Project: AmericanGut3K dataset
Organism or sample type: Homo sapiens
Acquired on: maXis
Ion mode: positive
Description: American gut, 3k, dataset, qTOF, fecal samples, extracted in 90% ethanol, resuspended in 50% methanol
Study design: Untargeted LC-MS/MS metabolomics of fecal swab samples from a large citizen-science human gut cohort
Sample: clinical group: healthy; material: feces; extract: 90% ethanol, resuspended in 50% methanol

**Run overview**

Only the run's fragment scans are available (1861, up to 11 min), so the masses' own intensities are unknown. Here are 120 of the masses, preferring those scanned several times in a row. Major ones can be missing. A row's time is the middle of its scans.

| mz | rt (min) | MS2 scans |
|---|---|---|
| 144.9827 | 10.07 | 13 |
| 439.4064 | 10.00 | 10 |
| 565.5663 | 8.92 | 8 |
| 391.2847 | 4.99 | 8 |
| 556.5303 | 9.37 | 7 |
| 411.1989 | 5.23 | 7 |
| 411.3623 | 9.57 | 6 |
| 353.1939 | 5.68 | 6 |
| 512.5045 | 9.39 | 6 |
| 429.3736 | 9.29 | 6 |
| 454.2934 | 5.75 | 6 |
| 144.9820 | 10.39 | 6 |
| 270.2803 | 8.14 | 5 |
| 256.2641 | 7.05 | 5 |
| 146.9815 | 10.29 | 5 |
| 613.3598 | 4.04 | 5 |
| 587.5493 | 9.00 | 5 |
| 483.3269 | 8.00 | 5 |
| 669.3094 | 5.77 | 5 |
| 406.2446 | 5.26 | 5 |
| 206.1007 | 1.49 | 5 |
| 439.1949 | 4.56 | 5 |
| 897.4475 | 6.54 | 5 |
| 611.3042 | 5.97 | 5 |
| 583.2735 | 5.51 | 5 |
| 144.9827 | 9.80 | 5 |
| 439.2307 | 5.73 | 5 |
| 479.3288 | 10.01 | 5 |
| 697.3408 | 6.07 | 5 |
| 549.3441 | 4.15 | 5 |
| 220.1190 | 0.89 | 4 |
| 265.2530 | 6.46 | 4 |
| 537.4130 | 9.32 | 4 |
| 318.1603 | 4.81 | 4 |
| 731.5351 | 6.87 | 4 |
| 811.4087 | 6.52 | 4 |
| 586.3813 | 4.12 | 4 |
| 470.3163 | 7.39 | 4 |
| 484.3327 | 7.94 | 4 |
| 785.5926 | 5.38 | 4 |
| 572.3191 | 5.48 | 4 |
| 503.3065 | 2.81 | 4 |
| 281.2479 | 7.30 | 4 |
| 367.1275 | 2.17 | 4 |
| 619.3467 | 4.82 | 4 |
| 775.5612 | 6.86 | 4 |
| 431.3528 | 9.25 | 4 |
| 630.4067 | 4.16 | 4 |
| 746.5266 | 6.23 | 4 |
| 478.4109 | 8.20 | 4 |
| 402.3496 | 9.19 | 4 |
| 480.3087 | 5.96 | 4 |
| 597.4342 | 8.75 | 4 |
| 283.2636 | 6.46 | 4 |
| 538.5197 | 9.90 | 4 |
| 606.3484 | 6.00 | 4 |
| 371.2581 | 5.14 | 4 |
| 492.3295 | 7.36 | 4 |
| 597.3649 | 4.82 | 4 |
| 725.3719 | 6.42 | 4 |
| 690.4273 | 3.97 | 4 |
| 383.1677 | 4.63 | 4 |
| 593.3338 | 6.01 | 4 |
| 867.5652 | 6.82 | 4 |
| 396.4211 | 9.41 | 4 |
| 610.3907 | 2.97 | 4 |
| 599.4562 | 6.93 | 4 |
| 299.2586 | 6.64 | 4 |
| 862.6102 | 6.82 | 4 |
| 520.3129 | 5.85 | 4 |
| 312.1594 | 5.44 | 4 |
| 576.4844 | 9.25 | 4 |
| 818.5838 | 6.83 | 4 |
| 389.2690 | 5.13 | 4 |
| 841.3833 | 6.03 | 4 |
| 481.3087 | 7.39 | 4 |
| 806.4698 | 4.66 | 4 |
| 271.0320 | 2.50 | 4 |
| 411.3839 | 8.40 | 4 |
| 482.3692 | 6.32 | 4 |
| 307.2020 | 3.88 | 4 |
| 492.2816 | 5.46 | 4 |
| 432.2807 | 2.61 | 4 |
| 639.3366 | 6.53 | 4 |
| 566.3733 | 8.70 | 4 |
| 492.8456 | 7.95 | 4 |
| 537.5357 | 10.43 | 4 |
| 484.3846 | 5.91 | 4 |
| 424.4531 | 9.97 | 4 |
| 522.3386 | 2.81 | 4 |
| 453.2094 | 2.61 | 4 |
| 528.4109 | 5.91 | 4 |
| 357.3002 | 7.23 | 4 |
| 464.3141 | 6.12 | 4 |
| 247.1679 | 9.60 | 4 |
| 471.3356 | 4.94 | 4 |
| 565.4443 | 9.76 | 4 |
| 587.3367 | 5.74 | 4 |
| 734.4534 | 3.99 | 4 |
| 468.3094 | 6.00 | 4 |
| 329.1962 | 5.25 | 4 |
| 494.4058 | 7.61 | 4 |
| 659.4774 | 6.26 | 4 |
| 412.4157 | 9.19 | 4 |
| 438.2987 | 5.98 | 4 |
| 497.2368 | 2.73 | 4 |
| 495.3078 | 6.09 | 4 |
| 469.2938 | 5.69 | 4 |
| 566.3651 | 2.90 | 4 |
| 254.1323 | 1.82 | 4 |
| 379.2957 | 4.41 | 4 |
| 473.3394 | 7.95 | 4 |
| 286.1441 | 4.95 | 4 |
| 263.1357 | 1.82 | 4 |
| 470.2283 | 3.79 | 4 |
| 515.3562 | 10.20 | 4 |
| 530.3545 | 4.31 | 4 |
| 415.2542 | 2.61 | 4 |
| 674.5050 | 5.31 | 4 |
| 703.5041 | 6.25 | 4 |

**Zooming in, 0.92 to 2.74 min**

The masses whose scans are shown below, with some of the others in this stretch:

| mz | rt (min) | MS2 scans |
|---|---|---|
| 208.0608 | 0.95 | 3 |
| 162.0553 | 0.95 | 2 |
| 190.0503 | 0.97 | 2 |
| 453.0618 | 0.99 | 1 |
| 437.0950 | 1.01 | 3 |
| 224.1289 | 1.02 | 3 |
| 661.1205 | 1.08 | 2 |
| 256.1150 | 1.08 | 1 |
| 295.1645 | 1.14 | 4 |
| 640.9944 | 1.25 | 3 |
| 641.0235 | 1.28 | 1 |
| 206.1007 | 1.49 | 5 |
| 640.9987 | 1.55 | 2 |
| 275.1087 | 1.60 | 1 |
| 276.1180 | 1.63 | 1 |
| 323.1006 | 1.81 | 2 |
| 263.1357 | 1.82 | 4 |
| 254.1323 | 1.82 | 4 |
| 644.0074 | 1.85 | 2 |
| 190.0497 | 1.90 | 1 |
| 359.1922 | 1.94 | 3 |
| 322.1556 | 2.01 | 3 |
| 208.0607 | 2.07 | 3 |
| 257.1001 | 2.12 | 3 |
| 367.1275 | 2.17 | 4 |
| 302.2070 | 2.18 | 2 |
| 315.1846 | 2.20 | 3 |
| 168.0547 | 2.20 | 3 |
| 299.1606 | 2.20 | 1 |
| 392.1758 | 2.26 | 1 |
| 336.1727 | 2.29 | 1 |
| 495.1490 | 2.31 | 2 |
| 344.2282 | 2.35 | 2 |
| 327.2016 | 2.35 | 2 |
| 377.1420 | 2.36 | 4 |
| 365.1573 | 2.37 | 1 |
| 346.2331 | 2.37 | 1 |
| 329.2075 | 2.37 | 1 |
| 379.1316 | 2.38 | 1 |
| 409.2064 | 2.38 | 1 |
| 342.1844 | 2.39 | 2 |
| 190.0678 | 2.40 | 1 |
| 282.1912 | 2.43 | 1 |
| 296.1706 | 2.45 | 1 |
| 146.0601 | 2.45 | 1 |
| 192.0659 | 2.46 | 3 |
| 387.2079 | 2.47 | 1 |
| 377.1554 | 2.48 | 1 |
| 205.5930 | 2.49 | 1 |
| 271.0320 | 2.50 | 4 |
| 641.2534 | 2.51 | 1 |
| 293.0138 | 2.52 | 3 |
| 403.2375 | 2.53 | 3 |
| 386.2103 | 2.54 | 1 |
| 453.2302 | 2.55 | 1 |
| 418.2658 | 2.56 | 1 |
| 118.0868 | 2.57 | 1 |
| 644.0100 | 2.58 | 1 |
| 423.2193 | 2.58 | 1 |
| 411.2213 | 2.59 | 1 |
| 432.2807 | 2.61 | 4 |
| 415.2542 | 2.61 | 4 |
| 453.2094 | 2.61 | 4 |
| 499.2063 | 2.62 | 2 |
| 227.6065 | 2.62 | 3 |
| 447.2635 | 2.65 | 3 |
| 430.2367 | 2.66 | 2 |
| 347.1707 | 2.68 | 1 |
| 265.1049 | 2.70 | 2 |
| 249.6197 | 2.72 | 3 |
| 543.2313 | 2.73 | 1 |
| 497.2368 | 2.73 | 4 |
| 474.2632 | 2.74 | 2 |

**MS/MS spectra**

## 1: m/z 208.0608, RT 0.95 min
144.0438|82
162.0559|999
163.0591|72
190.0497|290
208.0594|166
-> Likely formula C10H9NO4 ([M+H]+, ion C10H10NO4+). Confidence 0.98.
Chance of each structure for C10H9NO4 [M+H]+:
  2-(6-hydroxy-2-oxo-1,3-dihydroindol-3-yl)acetic acid, O=C(O)CC1C(=O)Nc2cc(O)ccc21, p=0.08
  2-(7-hydroxy-2-oxo-1,3-dihydroindol-3-yl)acetic acid, O=C(O)CC1C(=O)Nc2c(O)cccc21, p=0.07
  2-(5-hydroxy-2-oxo-1,3-dihydroindol-3-yl)acetic acid, O=C(O)CC1C(=O)Nc2ccc(O)cc21 (in silico), p=0.05
  something else, p=0.80
Peak formulas, by exact mass:
  208.0594: C10H10NO4+ (precursor)
  190.0497: C10H8NO3+ (H2O lost)
  162.0559: C9H8NO2+ (CH2O2 lost)
  144.0438: C9H6NO+ (CH2O2 + H2O lost)

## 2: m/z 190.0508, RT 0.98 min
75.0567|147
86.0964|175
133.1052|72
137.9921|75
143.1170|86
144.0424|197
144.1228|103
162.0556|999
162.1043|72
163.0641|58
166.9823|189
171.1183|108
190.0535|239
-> Appears at about the same time as scan 1, and the two masses fit one molecule, C10H9NO4, as [M+H]+ there and [M+H-H2O]+ here. The ion is then C10H8NO3+.
Peak formulas, by exact mass:
  162.0556: C9H8NO2+ (CO lost)

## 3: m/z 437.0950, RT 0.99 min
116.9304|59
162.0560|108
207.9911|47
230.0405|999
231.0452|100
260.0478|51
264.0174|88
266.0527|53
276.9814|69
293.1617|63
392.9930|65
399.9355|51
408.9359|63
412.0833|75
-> Comes out with scan 1, and the two masses fit one molecule, C10H9NO4, as [M+H]+ there and [2M+Na]+ here. The ion is then C20H18N2NaO8+.
Peak formulas, by exact mass:
  162.0560: C9H8NO2+

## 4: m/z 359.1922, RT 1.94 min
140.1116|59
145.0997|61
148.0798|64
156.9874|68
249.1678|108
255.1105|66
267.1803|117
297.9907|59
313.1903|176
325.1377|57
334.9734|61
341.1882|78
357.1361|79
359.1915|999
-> No confident match or formula.

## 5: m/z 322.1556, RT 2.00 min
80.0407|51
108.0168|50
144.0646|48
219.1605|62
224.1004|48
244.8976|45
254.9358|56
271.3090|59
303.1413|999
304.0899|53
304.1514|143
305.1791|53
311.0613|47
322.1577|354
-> Best ion formula, uncertain: C19H20N3O2+. A better scan would help confirm this.

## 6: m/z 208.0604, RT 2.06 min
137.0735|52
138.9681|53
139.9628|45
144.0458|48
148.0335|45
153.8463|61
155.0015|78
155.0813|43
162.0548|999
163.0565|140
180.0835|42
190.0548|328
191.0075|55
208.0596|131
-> Likely formula C10H9NO4 ([M+H]+, ion C10H10NO4+). A better scan would help confirm this. Confidence 0.92.
Peak formulas, by exact mass:
  208.0596: C10H10NO4+ (precursor)
  162.0548: C9H8NO2+ (CH2O2 lost)

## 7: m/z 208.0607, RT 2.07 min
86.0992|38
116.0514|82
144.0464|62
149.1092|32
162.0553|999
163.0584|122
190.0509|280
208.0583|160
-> Likely formula C10H9NO4 ([M+H]+, ion C10H10NO4+). A better scan would help confirm this. Confidence 0.92.
Peak formulas, by exact mass:
  190.0509: C10H8NO3+ (H2O lost)
  162.0553: C9H8NO2+ (CH2O2 lost)

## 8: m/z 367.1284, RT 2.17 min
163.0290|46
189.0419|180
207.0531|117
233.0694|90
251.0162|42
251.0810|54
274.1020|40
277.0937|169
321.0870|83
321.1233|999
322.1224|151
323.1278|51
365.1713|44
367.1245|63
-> Likely formula C20H18N2O5 ([M+H]+, ion C20H19N2O5+). A better scan would help confirm this. Confidence 0.76.
Peak formulas, by exact mass:
  321.1233: C19H17N2O3+ (CH2O2 lost)
  321.0870: C18H13N2O4+ (C2H6O lost)
  207.0531: C10H9NO4+•
  189.0419: C10H7NO3+•

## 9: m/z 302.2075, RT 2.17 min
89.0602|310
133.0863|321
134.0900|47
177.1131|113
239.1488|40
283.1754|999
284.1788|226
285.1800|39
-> Probably not a sample metabolite as such: magnesium adduct ion, MgC16H31O2Na+. Confidence 0.53.

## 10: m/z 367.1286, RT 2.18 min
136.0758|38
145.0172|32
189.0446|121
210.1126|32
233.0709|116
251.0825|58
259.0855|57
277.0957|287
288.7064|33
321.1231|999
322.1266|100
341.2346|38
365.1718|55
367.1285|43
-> Likely formula C20H18N2O5 ([M+H]+, ion C20H19N2O5+). A better scan would help confirm this. Confidence 0.74.
Peak formulas, by exact mass:
  367.1285: C20H19N2O5+ (precursor)
  321.1231: C19H17N2O3+ (CH2O2 lost)
  277.0957: C14H15NO5+•
  251.0825: C15H11N2O2+
  233.0709: C15H9N2O+

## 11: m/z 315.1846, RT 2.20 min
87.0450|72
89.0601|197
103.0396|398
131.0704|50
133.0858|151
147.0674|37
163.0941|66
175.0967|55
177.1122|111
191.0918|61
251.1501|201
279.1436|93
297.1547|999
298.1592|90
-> Probably not a sample metabolite as such: magnesium adduct ion, MgC15H31O3S+. Confidence 0.50.

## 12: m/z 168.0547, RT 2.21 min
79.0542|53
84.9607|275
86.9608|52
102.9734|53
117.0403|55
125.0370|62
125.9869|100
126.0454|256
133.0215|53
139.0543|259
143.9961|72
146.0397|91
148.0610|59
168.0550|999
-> Mass differences fit C2H2O to 126.0454.

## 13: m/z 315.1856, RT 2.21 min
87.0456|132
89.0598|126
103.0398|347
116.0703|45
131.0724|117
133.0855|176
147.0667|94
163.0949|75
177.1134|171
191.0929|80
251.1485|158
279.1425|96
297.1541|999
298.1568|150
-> Probably not a sample metabolite as such: magnesium adduct ion, MgC15H31O3S+. Confidence 0.50.

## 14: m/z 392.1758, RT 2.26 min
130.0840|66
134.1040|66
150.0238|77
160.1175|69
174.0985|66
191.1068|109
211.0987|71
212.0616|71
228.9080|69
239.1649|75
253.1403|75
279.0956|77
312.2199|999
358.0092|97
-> Mass differences fit SO3 to 312.2199.

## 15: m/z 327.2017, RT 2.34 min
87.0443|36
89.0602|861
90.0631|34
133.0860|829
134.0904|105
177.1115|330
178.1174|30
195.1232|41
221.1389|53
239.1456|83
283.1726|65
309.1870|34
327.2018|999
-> [M+H]+ of C14H30O8; best candidate, uncertain: heptaethylene glycol, OCCOCCOCCOCCOCCOCCOCCO. A better scan would help confirm this. Confidence 0.57.
Chance of each structure for C14H30O8 [M+H]+:
  heptaethylene glycol, OCCOCCOCCOCCOCCOCCOCCO, p=0.57
  CCOC(O)COCCOCCOCCOCCOCCO, p=0.03
  something else, p=0.40
Peak formulas, by exact mass:
  327.2018: C14H31O8+ (precursor)
  221.1389: C10H21O5+
  195.1232: C8H19O5+
  133.0860: C6H13O3+
  89.0602: C4H9O2+
  87.0443: C4H7O2+

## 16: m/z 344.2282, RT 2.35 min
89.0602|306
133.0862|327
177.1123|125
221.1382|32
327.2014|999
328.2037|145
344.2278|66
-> Comes out with scan 15, and the two masses fit one molecule, C14H30O8, as [M+H]+ there and [M+NH4]+ here. [M+NH4]+ of C14H30O8: heptaethylene glycol, OCCOCCOCCOCCOCCOCCOCCO. Confidence 0.97. Likely class: Organooxygen compounds.
Chance of each structure for C14H30O8 [M+NH4]+:
  heptaethylene glycol, OCCOCCOCCOCCOCCOCCOCCO, p=0.97
  something else, p=0.03
Peak formulas, by exact mass:
  344.2278: C14H34NO8+ (precursor)
  327.2014: C14H31O8+ (NH3 lost)
  177.1123: C8H17O4+ (*CCOCCOCCOCCO)
  133.0862: C6H13O3+ (*CCOCCOCCO)
  89.0602: C4H9O2+ (*CCOCCO)

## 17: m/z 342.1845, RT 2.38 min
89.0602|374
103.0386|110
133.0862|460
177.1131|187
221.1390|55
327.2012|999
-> Probably not a sample metabolite as such: magnesium adduct ion, MgC18H28N3S+. Confidence 0.64.

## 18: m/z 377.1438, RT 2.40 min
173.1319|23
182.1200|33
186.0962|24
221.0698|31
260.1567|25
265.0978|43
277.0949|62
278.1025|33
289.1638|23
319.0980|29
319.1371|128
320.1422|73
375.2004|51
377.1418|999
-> Best ion formula, uncertain: C14H26NaO10+. A better scan would help confirm this.

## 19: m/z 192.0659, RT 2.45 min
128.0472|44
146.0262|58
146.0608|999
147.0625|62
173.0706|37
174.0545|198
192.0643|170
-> [M+H]+ of C10H9NO3; best candidate, uncertain: (2-oxo-2,3-dihydro-1H-indol-3-yl)acetic acid, O=C(O)CC1C(O)=Nc2ccccc21. A better scan would help confirm this. Confidence 0.57.
Chance of each structure for C10H9NO3 [M+H]+:
  (2-oxo-2,3-dihydro-1H-indol-3-yl)acetic acid, O=C(O)CC1C(O)=Nc2ccccc21, p=0.57
  5-hydroxyindole-3-acetic acid, O=C(O)Cc1c[nH]c2ccc(O)cc12, p=0.04
  something else, p=0.39
Peak formulas, by exact mass:
  192.0643: C10H10NO3+ (precursor)
  174.0545: C10H8NO2+ (H2O lost)
  146.0608: C9H8NO+ (CH2O2 lost)

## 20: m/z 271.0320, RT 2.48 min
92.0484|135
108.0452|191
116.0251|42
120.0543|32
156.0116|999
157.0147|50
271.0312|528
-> sulfamethizole, C9H10N4O2S2, [M+H]+, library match (level 2). SMILES Cc1nnc(NS(=O)(=O)c2ccc(N)cc2)s1. Class: Benzene and substituted derivatives.
Peak formulas, by exact mass:
  271.0312: C9H11N4O2S2+ (precursor)
  156.0116: C6H6NO2S+ (*S(=O)(=O)c1ccc(N)cc1)
  108.0452: C6H6NO+

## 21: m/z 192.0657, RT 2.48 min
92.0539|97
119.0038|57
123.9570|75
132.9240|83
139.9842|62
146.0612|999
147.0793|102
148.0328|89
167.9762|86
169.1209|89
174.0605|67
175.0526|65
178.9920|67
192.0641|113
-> Likely formula C10H9NO3 ([M+H]+, ion C10H10NO3+). Confidence 0.82.
Chance of each structure for C10H9NO3 [M+H]+:
  (2-oxo-2,3-dihydro-1H-indol-3-yl)acetic acid, O=C(O)CC1C(O)=Nc2ccccc21, p=0.23
  (6-hydroxyquinolin-4-yl)methanediol, Oc1ccc2nccc(C(O)O)c2c1, p=0.04
  something else, p=0.73
Peak formulas, by exact mass:
  192.0641: C10H10NO3+ (precursor)
  146.0612: C9H8NO+ (CH2O2 lost)

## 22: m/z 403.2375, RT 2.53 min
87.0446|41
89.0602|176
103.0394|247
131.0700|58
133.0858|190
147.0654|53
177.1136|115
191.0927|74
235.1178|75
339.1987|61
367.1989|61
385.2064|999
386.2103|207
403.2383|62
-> Probably not a sample metabolite as such: magnesium adduct ion, MgC14H36N4O6Na+. Confidence 0.73.

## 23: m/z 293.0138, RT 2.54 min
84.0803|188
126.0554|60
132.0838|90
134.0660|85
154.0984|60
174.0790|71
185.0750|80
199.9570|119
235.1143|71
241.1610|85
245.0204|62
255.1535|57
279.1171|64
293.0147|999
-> Comes out with scan 20, and together they fit one molecule, C9H10N4O2S2, as [M+H]+ there and [M+Na]+ here. So this ion is probably C9H10N4NaO2S2+.

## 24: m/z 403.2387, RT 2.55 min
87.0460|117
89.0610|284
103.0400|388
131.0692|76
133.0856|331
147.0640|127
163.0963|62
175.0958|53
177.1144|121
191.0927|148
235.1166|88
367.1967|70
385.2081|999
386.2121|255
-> Probably not a sample metabolite as such: magnesium adduct ion, MgC14H36N4O6Na+. Confidence 0.73.

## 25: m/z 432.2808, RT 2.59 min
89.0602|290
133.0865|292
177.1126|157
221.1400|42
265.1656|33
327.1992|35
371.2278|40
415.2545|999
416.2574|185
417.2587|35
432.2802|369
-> Likely Nonaethylene glycol, OCCOCCOCCOCCOCCOCCOCCOCCOCCO (C18H38O10, [M+NH4]+). Confidence 0.87. Likely class: Organooxygen compounds.
Chance of each structure for C18H38O10 [M+NH4]+:
  Nonaethylene glycol, OCCOCCOCCOCCOCCOCCOCCOCCOCCO, p=0.87
  something else, p=0.13
Peak formulas, by exact mass:
  432.2802: C18H42NO10+ (precursor)
  415.2545: C18H39O10+ (NH3 lost)
  371.2278: C16H35O9+ (*OCCOCCOCCOCCOCCOCCOCCOCCO)
  177.1126: C8H17O4+ (*CCOCCOCCOCCO)
  133.0865: C6H13O3+ (*CCOCCOCCO)
  89.0602: C4H9O2+ (*CCOCCO)

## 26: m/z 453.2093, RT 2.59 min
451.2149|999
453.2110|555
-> Appears at about the same time as scan 25, and the two masses fit one molecule, C18H38O10, as [M+NH4]+ there and [M+K]+ here. The ion is then C18H38KO10+.

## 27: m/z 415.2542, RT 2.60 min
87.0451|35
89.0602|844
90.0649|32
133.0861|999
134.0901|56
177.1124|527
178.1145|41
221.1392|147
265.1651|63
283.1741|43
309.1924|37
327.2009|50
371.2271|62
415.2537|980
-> Appears at about the same time as scan 25, and together they fit one molecule, C18H38O10, as [M+NH4]+ there and [M+H]+ here. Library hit: Nonaethylene glycol; C18H38O10; [M+H]+; OCCOCCOCCOCCOCCOCCOCCOCCOCCO. Belongs to Organic oxygen compounds > Organooxygen compounds.
Peak formulas, by exact mass:
  415.2537: C18H39O10+ (precursor)
  371.2271: C16H35O9+ (C2H4O lost)
  327.2009: C14H31O8+ (*OCCOCCOCCOCCOCCOCCOCCO)
  309.1924: C14H29O7+ (*CCOCCOCCOCCOCCOCCOCCO)
  265.1651: C12H25O6+ (*CCOCCOCCOCCOCCOCCO)
  221.1392: C10H21O5+ (*CCOCCOCCOCCOCCO)
  177.1124: C8H17O4+ (*CCOCCOCCOCCO)
  133.0861: C6H13O3+ (*CCOCCOCCO)
  89.0602: C4H9O2+ (*CCOCCO)
  87.0451: C4H7O2+

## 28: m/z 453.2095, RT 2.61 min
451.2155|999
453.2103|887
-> Elutes with scan 25, and together they fit one molecule, C18H38O10, as [M+NH4]+ there and [M+K]+ here. That would make the ion C18H38KO10+.

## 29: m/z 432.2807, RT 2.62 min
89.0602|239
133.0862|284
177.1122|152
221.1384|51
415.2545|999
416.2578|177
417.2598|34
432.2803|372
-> Likely Nonaethylene glycol, OCCOCCOCCOCCOCCOCCOCCOCCOCCO (C18H38O10, [M+NH4]+). Confidence 0.87. Likely class: Organooxygen compounds.
Chance of each structure for C18H38O10 [M+NH4]+:
  Nonaethylene glycol, OCCOCCOCCOCCOCCOCCOCCOCCOCCO, p=0.87
  something else, p=0.13
Peak formulas, by exact mass:
  432.2803: C18H42NO10+ (precursor)
  415.2545: C18H39O10+ (NH3 lost)
  221.1384: C10H21O5+ (*CCOCCOCCOCCOCCO)
  177.1122: C8H17O4+ (*CCOCCOCCOCCO)
  133.0862: C6H13O3+ (*CCOCCOCCO)
  89.0602: C4H9O2+ (*CCOCCO)

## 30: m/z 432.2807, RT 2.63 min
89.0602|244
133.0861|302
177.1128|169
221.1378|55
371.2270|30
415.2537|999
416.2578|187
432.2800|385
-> Likely Nonaethylene glycol, OCCOCCOCCOCCOCCOCCOCCOCCOCCO (C18H38O10, [M+NH4]+). Confidence 0.87. Likely class: Organooxygen compounds.
Chance of each structure for C18H38O10 [M+NH4]+:
  Nonaethylene glycol, OCCOCCOCCOCCOCCOCCOCCOCCOCCO, p=0.87
  something else, p=0.13
Peak formulas, by exact mass:
  432.2800: C18H42NO10+ (precursor)
  415.2537: C18H39O10+ (NH3 lost)
  177.1128: C8H17O4+ (*CCOCCOCCOCCO)
  133.0861: C6H13O3+ (*CCOCCOCCO)
  89.0602: C4H9O2+ (*CCOCCO)

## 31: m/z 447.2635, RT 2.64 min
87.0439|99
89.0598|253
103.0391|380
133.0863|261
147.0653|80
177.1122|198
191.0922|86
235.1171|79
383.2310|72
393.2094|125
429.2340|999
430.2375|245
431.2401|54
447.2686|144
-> Fragments with one fitting formula: 133.0863 C6H13O3+, 103.0391 C4H7O3+, 89.0598 C4H9O2+, 87.0439 C4H7O2+. Commonly read as 133.0863 (polyethylene glycol unit), 89.0598 (polyethylene glycol unit), though other structures fit.

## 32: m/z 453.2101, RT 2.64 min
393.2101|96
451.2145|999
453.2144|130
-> Comes out with scan 25, and the two masses fit one molecule, C18H38O10, as [M+NH4]+ there and [M+K]+ here. So this ion is probably C18H38KO10+.

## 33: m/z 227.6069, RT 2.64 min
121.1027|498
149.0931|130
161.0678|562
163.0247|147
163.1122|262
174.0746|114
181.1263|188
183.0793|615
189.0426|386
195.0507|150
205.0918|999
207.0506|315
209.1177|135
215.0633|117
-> Unassigned.

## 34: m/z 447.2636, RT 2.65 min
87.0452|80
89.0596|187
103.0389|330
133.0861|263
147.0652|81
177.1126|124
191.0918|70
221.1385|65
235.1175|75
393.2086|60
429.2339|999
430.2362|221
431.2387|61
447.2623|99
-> Fragments with one fitting formula: 133.0861 C6H13O3+, 103.0389 C4H7O3+, 89.0596 C4H9O2+. Commonly read as 133.0861 (polyethylene glycol unit), 89.0596 (polyethylene glycol unit), though other structures fit.

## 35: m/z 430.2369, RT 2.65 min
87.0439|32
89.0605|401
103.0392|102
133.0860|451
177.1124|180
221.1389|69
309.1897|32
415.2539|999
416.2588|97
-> Fragments with one fitting formula: 133.0860 C6H13O3+, 103.0392 C4H7O3+, 89.0605 C4H9O2+. Commonly read as 133.0860 (polyethylene glycol unit), 89.0605 (polyethylene glycol unit), though other structures fit.

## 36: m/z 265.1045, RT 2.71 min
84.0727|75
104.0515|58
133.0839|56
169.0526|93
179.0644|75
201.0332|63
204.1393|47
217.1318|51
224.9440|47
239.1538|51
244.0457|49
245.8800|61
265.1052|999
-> Best ion formula, uncertain: C12H18NaO5+. Another ion of the same compound would help confirm this.

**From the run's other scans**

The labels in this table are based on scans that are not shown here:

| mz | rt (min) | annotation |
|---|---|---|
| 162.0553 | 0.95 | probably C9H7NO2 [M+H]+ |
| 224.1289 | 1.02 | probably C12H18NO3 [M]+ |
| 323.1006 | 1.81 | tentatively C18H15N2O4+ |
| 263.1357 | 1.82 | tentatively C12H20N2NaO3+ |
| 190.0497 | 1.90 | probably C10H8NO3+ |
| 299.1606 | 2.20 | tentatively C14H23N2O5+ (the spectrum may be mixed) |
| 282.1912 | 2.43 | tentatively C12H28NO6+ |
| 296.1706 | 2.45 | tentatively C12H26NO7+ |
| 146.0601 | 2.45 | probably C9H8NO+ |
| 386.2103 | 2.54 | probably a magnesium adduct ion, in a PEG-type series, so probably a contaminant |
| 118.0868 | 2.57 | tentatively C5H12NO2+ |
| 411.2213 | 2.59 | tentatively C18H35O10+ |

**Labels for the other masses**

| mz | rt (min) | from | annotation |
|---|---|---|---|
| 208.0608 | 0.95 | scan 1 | probably C10H9NO4 [M+H]+ |
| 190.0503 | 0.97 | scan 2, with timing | probably [M+H-H2O]+ of the molecule that gives 208.0608 (C10H9NO4) |
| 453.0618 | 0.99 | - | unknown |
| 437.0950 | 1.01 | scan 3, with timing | probably [2M+Na]+ of the molecule that gives 208.0608 (C10H9NO4) |
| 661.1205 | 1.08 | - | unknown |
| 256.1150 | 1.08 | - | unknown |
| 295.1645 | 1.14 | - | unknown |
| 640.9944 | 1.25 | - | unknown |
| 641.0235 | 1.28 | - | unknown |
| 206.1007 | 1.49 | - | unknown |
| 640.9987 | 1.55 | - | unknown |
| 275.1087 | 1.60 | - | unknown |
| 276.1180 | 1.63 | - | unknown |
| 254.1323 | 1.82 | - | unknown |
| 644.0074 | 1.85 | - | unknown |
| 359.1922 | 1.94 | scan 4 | unknown |
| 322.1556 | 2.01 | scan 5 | tentatively C19H20N3O2+ |
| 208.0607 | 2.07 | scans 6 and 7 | probably C10H9NO4 [M+H]+ |
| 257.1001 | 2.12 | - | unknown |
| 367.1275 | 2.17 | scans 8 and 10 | probably C20H18N2O5 [M+H]+ |
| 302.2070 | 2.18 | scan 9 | probably a magnesium adduct ion |
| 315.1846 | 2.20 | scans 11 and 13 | probably a magnesium adduct ion |
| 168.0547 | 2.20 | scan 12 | unknown |
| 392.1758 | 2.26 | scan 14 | unknown |
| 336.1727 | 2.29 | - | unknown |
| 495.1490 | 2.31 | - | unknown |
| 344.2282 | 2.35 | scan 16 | heptaethylene glycol, C14H30O8 [M+NH4]+, usually a lab contaminant |
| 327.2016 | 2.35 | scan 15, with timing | probably [M+H]+ of the molecule that gives 344.2282 (heptaethylene glycol), usually a lab contaminant |
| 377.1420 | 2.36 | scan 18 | tentatively C14H26NaO10+ |
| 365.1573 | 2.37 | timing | probably [M+K]+ of the molecule that gives 344.2282 (heptaethylene glycol), usually a lab contaminant |
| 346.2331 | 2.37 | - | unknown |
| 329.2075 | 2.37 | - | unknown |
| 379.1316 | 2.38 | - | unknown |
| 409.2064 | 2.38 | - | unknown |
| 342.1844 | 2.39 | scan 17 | probably a magnesium adduct ion, in a PEG-type series, so probably a contaminant |
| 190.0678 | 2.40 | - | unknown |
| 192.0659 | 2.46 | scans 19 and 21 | tentatively (2-oxo-2,3-dihydro-1H-indol-3-yl)acetic acid, C10H9NO3 [M+H]+ |
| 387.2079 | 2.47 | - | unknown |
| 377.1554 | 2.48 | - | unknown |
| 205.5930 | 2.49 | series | likely a PEG-type polymer or detergent, in a series 44.026 Da apart in neutral mass |
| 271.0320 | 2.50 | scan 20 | putatively sulfamethizole, C9H10N4O2S2 [M+H]+, often an added standard |
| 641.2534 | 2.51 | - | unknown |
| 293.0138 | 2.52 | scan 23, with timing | probably [M+Na]+ of the molecule that gives 271.0320 (putatively sulfamethizole), often an added standard |
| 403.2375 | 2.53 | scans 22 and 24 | probably a magnesium adduct ion |
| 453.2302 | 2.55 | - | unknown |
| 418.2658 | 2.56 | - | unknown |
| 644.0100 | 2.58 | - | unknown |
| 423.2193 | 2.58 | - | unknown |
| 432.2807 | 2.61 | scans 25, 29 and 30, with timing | probably [M+NH4]+ of the molecule that gives 415.2542 (putatively Nonaethylene glycol), usually a lab contaminant |
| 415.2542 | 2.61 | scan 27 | putatively Nonaethylene glycol, C18H38O10 [M+H]+, usually a lab contaminant |
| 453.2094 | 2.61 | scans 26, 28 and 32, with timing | probably [M+K]+ of the molecule that gives 415.2542 (putatively Nonaethylene glycol), usually a lab contaminant |
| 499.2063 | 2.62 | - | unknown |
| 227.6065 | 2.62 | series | likely a PEG-type polymer or detergent, in a series 44.026 Da apart in neutral mass |
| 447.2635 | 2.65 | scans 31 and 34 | unknown |
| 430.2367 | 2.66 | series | likely a PEG-type polymer or detergent, in a series 44.026 Da apart in neutral mass |
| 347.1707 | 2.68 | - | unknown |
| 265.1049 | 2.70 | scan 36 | tentatively C12H18NaO5+ |
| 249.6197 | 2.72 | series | likely a PEG-type polymer or detergent, in a series 44.026 Da apart in neutral mass |
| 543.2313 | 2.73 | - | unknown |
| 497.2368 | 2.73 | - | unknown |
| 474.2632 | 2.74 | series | likely a PEG-type polymer or detergent, in a series 44.026 Da apart in neutral mass |

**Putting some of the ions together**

- At 0.95 min, 3 masses probably come from one molecule, C10H9NO4: 208.0608 [M+H]+, 190.0503 [M+H-H2O]+ and 437.0950 [2M+Na]+.
- At 2.35 min, 3 masses probably come from one molecule, heptaethylene glycol (C14H30O8), usually a lab contaminant: 344.2282 [M+NH4]+, 327.2016 [M+H]+ and 365.1573 [M+K]+.
- At 2.50 min, 2 masses probably come from one molecule, putatively sulfamethizole (C9H10N4O2S2), often an added standard: 271.0320 [M+H]+ and 293.0138 [M+Na]+.
- At 2.61 min, 3 masses probably come from one molecule, putatively Nonaethylene glycol (C18H38O10), usually a lab contaminant: 415.2542 [M+H]+, 432.2807 [M+NH4]+ and 453.2094 [M+K]+.